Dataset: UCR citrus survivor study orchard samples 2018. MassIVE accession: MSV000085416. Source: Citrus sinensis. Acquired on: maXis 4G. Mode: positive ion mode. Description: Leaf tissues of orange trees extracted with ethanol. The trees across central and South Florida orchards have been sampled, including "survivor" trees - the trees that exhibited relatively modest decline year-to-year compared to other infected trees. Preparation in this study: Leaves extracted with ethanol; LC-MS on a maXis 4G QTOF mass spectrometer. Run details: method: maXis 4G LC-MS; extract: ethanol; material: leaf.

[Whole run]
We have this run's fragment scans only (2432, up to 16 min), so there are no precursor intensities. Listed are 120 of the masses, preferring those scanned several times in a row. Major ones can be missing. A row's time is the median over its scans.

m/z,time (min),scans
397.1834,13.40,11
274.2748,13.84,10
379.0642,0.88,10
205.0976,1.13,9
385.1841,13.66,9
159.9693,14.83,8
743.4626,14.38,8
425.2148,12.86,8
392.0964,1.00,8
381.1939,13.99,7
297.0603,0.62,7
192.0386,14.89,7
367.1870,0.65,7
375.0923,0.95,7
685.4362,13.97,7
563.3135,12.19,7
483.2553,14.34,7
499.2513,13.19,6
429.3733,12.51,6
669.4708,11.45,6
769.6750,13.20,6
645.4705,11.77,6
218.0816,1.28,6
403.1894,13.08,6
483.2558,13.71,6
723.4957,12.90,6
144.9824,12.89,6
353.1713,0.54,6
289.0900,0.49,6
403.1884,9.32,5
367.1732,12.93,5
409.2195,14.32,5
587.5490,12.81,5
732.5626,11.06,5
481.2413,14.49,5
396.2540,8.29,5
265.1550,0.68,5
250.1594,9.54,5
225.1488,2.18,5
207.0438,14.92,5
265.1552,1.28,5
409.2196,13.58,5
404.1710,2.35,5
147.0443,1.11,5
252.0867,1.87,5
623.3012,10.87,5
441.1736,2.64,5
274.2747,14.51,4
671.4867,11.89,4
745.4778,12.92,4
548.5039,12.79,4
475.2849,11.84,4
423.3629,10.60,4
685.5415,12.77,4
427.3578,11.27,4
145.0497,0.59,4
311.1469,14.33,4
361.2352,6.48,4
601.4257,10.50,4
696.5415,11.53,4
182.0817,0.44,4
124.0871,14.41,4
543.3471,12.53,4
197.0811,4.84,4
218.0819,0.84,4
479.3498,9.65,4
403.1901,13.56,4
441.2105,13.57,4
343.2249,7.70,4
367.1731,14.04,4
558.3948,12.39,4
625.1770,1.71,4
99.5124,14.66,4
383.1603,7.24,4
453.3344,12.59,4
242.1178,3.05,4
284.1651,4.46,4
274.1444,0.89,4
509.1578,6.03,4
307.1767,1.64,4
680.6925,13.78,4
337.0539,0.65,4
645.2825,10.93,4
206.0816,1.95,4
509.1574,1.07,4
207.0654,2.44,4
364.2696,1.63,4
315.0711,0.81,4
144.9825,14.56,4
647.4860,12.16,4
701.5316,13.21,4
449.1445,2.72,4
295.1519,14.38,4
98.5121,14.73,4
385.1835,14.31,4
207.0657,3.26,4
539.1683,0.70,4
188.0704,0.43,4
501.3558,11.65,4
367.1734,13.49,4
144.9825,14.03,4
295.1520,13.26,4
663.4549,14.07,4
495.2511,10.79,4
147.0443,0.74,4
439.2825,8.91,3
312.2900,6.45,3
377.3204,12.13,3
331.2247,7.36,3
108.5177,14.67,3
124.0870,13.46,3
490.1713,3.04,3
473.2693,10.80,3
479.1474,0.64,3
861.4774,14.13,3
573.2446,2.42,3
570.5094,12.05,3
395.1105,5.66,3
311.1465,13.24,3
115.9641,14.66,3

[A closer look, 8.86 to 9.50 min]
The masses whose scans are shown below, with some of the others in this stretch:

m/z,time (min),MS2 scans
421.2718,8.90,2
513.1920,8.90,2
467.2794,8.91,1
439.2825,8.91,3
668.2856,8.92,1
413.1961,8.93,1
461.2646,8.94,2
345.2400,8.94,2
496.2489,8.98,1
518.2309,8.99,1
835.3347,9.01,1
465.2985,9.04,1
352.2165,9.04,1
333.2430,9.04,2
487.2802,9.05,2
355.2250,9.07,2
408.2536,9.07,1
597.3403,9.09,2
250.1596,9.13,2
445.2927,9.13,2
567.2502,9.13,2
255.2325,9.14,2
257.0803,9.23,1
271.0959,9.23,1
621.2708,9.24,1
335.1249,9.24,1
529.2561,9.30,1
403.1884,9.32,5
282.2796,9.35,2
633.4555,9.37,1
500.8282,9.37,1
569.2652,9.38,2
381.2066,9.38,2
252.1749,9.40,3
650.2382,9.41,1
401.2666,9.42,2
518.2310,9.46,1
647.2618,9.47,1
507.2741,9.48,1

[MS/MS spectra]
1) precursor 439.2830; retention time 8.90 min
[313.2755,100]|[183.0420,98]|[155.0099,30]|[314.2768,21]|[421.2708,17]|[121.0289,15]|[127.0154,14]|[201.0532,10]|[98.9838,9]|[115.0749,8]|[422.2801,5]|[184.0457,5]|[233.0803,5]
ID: Ion formula C21H44O7P+; adduct and structure open. Confidence 1.00. Class: Glycerophospholipids.
Peak formulas, by exact mass: 421.2708 C21H42O6P+; 201.0532 C5H14O6P+; 183.0420 C5H12O5P+; 155.0099 C3H8O5P+; 127.0154 C2H8O4P+; 121.0289 C7H5O2+; 115.0749 C6H11O2+; 98.9838 H4O4P+

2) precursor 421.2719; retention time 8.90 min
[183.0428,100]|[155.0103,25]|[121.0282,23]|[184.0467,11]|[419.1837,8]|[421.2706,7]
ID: Ion formula probably C21H42O6P+. A better scan would help confirm this. Confidence 0.71.
Peak formulas, by exact mass: 421.2706 C21H42O6P+ (precursor); 183.0428 C5H12O5P+; 155.0103 C3H8O5P+; 121.0282 C7H5O2+

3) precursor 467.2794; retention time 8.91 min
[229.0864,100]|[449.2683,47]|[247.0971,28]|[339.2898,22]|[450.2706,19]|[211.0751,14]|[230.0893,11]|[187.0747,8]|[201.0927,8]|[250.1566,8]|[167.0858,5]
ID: Ion formula probably C29H39O5+. Confidence 0.67.
Peak formulas, by exact mass: 449.2683 C29H37O4+; 247.0971 C14H15O4+; 229.0864 C14H13O3+; 211.0751 C14H11O2+; 187.0747 C12H11O2+; 167.0858 C13H11+

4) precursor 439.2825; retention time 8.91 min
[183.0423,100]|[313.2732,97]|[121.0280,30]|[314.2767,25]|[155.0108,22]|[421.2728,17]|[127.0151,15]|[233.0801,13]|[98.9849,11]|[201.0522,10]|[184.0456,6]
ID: Tentatively CCCCCCCCCCCCCCCC(=O)OCC(O)COP(=O)(O)OCC or a related isomer (C21H43O7P, [M+H]+). Confidence 0.66. Class: Glycerophospholipids.
Peak formulas, by exact mass: 421.2728 C21H42O6P+; 313.2732 C19H37O3+; 201.0522 C5H14O6P+; 183.0423 C5H12O5P+; 155.0108 C3H8O5P+; 127.0151 C2H8O4P+; 121.0280 C7H5O2+; 98.9849 H4O4P+

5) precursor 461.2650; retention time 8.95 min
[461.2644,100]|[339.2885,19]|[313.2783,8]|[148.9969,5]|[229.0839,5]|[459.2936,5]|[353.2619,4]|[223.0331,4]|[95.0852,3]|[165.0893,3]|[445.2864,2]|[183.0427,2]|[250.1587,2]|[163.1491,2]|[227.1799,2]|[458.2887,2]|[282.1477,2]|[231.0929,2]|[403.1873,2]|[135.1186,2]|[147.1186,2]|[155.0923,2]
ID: Comes out with scan 4, and together they fit one molecule, C21H43O7P, as [M+H]+ there and [M+Na]+ here. The ion is then C21H43NaO7P+.

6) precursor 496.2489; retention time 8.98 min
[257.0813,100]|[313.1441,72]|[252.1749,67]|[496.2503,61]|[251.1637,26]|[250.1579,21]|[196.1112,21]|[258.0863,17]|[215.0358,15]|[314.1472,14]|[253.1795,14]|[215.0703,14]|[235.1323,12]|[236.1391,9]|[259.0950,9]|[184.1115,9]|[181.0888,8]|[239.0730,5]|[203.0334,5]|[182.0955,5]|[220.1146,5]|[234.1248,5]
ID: Ion formula probably C32H34NO4+. Confidence 0.53.
Peak formulas, by exact mass: 496.2503 C32H34NO4+ (precursor); 313.1441 C19H21O4+; 257.0813 C15H13O4+; 252.1749 C18H22N+; 251.1637 C15H23O3+; 235.1323 C14H19O3+; 215.0703 C13H11O3+; 203.0334 C11H7O4+; 184.1115 C13H14N+

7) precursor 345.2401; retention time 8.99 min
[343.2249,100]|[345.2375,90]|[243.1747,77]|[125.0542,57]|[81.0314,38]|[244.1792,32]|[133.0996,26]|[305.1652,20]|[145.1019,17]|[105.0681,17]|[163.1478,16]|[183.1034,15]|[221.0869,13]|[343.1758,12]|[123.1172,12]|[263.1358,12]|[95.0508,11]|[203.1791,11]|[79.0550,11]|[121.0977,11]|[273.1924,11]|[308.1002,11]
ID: Fragments with one fitting formula: 163.1478 C12H19+, 123.1172 C9H15+, 121.0977 C4H13N2O2+. No formula scored well. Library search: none.

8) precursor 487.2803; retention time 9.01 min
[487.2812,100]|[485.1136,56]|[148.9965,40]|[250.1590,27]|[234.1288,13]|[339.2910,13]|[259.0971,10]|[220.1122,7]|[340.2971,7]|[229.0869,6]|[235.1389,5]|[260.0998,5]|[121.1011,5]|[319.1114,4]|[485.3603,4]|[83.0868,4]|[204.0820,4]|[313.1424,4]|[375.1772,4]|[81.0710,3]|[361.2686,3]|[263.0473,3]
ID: Ion formula probably C23H45NaO7P+.

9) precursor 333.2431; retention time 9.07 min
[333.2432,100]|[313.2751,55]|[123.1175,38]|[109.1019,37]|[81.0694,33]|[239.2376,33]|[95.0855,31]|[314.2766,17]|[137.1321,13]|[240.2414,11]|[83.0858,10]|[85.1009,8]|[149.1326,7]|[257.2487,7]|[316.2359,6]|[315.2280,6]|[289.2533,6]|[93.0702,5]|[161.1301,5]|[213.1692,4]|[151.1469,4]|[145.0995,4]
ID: Ion formula C21H33O3+; adduct and structure open. Confidence 0.99.
Peak formulas, by exact mass: 333.2432 C21H33O3+ (precursor); 289.2533 C20H33O+; 149.1326 C11H17+; 137.1321 C10H17+; 123.1175 C9H15+; 109.1019 C8H13+; 95.0855 C7H11+; 93.0702 C7H9+; 85.1009 C6H13+; 83.0858 C6H11+; 81.0694 C6H9+

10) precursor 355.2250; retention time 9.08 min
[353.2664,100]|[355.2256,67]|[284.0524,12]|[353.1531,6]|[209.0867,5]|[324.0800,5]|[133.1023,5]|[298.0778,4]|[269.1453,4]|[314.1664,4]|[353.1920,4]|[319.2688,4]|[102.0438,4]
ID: Ion formula C21H32NaO3+; adduct and structure open. This ion alone may not settle the call. Much of the strong signal is not assigned to this ion.

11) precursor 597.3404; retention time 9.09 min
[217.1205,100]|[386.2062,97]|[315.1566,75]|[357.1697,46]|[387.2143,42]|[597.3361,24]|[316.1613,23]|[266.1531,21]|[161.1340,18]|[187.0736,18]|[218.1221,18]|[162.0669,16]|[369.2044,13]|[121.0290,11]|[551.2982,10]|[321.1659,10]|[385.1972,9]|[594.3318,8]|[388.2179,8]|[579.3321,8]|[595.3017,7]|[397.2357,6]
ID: Ion formula probably C33H50NaO8+. Confidence 0.68.
Peak formulas, by exact mass: 597.3361 C33H50NaO8+ (precursor); 551.2982 C31H44NaO7+; 397.2357 C23H34NaO4+; 387.2143 C21H32NaO5+; 386.2062 C21H31NaO5+•; 369.2044 C21H30NaO4+; 357.1697 C21H25O5+; 315.1566 C17H24NaO4+; 217.1205 C12H18NaO2+; 187.0736 C10H12NaO2+; 162.0669 C10H10O2+•; 121.0290 C7H5O2+

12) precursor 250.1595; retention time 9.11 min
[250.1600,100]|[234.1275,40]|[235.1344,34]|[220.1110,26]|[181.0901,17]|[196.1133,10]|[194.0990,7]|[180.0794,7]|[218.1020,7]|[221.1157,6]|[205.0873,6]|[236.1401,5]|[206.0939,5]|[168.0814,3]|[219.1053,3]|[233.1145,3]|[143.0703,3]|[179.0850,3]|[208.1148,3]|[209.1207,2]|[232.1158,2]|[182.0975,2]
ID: Ion formula probably C18H20N+. The call may need more than this one scan.

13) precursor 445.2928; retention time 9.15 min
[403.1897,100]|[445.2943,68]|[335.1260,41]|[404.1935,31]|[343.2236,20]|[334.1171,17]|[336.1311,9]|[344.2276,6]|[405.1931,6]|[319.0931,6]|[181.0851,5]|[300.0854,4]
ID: C25H42NaO5+; most likely C25H42O5 as [M+Na]+. No structure assigned. Much of the strong signal is not assigned to this ion.

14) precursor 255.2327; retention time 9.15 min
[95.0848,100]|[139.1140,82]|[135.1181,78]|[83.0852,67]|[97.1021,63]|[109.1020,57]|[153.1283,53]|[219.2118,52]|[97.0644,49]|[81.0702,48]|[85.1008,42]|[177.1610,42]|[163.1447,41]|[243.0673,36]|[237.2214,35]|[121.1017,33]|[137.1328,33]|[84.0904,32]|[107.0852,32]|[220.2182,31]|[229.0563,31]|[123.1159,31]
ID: Ion formula C16H31O2+; adduct and structure open.

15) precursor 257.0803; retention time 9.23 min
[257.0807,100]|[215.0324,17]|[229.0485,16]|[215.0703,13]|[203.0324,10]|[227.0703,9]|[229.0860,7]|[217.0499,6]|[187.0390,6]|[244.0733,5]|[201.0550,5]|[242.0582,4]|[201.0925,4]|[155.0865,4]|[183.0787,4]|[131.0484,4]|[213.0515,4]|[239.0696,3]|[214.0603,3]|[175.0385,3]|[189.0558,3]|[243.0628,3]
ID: Ion formula C15H13O4+; adduct and structure open. May be an in-source fragment.

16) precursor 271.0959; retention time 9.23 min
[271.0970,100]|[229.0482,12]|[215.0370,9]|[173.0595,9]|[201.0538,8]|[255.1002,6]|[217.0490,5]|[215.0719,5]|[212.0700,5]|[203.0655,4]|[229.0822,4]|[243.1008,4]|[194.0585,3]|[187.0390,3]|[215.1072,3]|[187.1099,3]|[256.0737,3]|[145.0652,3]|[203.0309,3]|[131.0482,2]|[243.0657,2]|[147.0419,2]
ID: Ion formula C16H15O4+; adduct and structure open. A better scan would help confirm this.

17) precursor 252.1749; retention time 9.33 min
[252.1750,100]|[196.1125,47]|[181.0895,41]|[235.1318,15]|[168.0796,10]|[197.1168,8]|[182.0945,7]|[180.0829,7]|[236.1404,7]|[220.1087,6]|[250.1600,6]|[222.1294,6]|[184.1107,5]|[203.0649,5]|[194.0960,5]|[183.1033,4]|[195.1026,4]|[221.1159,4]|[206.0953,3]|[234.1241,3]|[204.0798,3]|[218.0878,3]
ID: C18H22N+; most likely C18H21N as [M+H]+. No structure assigned. Confidence 0.89. Class: Indoles and derivatives.
Peak formulas, by exact mass: 252.1750 C18H22N+ (precursor); 196.1125 C14H14N+; 194.0960 C14H12N+; 181.0895 C13H11N+•

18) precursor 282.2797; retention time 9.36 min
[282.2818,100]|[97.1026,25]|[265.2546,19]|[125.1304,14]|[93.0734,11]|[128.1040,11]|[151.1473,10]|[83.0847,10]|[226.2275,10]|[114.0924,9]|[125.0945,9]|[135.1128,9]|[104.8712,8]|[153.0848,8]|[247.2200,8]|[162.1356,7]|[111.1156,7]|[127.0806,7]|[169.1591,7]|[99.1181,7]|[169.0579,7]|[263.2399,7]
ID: Fragments with one fitting formula: 169.1591 C11H21O+. No formula scored well. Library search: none.

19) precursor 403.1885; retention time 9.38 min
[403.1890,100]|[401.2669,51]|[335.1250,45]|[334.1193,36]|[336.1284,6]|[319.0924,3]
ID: C24H28NaO4+; most likely C24H28O4 as [M+Na]+. No structure assigned.

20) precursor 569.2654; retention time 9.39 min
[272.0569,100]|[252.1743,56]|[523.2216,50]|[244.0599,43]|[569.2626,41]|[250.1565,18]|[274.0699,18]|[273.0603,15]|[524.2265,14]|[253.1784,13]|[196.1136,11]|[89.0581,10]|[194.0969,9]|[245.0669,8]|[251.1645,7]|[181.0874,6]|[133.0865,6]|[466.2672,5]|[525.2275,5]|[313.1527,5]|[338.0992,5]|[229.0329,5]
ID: Ion formula probably C34H37N2O6+.

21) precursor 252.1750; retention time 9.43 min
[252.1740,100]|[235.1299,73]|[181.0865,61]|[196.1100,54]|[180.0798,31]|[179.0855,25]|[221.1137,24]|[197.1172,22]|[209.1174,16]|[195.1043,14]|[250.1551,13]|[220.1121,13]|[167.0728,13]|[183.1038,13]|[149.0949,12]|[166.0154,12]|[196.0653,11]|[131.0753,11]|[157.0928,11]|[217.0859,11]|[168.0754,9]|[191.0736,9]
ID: Ion formula probably C18H22N+.

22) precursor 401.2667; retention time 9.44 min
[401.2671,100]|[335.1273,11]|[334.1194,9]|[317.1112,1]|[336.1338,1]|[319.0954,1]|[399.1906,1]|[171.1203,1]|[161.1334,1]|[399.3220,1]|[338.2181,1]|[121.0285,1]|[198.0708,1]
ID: Ion formula C23H38NaO4+; adduct and structure open. This ion alone may not settle the call.

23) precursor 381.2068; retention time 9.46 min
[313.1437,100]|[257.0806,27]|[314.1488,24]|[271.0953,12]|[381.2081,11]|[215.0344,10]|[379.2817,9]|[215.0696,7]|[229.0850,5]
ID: C24H29O4+; most likely C24H28O4 as [M+H]+. No structure assigned. Confidence 0.87. Class: Coumarins and derivatives.
Peak formulas, by exact mass: 381.2081 C24H29O4+ (precursor); 313.1437 C19H21O4+; 257.0806 C15H13O4+; 215.0696 C13H11O3+; 215.0344 C12H7O4+
Chance of each structure for C24H28O4 [M+H]+: Ponfolin, C=CC(C)(C)Oc1c2c(c(C(C)(C)C=C)c3oc(=O)ccc13)OC(C)(C)C=C2: 48%; Clausarin, C=CC(C)(C)c1cc2c(O)c3c(c(C(C)(C)C=C)c2oc1=O)OC(C)(C)C=C3: 6%; other: 46%

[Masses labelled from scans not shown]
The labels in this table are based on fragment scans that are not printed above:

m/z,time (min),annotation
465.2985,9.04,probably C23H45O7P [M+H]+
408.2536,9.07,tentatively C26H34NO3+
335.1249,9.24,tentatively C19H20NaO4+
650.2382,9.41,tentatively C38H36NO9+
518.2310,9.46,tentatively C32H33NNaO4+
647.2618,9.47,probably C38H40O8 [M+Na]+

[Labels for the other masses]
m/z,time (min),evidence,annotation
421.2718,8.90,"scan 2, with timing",probably [M+H-H2O]+ of the molecule that gives 439.2825 (tentatively CCCCCCCCCCCCCCCC(=O)OCC(O)COP(=O)(O)OCC or an isomer)
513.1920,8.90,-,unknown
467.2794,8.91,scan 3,tentatively C29H39O5+
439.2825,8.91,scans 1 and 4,"tentatively CCCCCCCCCCCCCCCC(=O)OCC(O)COP(=O)(O)OCC or an isomer, C21H43O7P [M+H]+"
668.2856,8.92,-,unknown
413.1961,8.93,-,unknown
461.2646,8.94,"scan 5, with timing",probably [M+Na]+ of the molecule that gives 439.2825 (tentatively CCCCCCCCCCCCCCCC(=O)OCC(O)COP(=O)(O)OCC or an isomer)
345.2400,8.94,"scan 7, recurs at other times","unknown (perhaps background, or a peak's tail)"
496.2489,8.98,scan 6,tentatively C32H34NO4+
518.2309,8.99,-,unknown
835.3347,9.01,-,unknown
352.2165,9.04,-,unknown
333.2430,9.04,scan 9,C21H33O3+
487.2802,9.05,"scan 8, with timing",probably [M+Na]+ of the molecule that gives 465.2985 (C23H45O7P)
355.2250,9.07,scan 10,probably C21H32NaO3+ (the spectrum may be mixed)
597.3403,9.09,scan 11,tentatively C33H50NaO8+
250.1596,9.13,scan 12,tentatively C18H20N+
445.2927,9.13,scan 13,probably C25H42O5 [M+Na]+ (the spectrum may be mixed)
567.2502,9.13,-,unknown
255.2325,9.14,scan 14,probably C16H31O2+
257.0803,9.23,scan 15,probably C15H13O4+
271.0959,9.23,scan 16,probably C16H15O4+
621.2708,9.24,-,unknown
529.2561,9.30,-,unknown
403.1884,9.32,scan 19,probably C24H28O4 [M+Na]+
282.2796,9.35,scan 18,unknown
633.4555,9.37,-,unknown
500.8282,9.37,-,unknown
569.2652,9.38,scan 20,tentatively C34H37N2O6+
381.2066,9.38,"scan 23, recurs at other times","probably C24H28O4 [M+H]+ (perhaps background, or a peak's tail)"
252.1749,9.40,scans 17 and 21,probably C18H21N [M+H]+
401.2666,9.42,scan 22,probably C23H38NaO4+
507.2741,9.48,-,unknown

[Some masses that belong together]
- At 8.91 min, 3 masses probably come from one molecule, tentatively CCCCCCCCCCCCCCCC(=O)OCC(O)COP(=O)(O)OCC or an isomer (C21H43O7P): 439.2825 [M+H]+, 461.2646 [M+Na]+ and 421.2718 [M+H-H2O]+.
- At 9.04 min, 2 masses probably come from one molecule, C23H45O7P: 465.2985 [M+H]+ and 487.2802 [M+Na]+.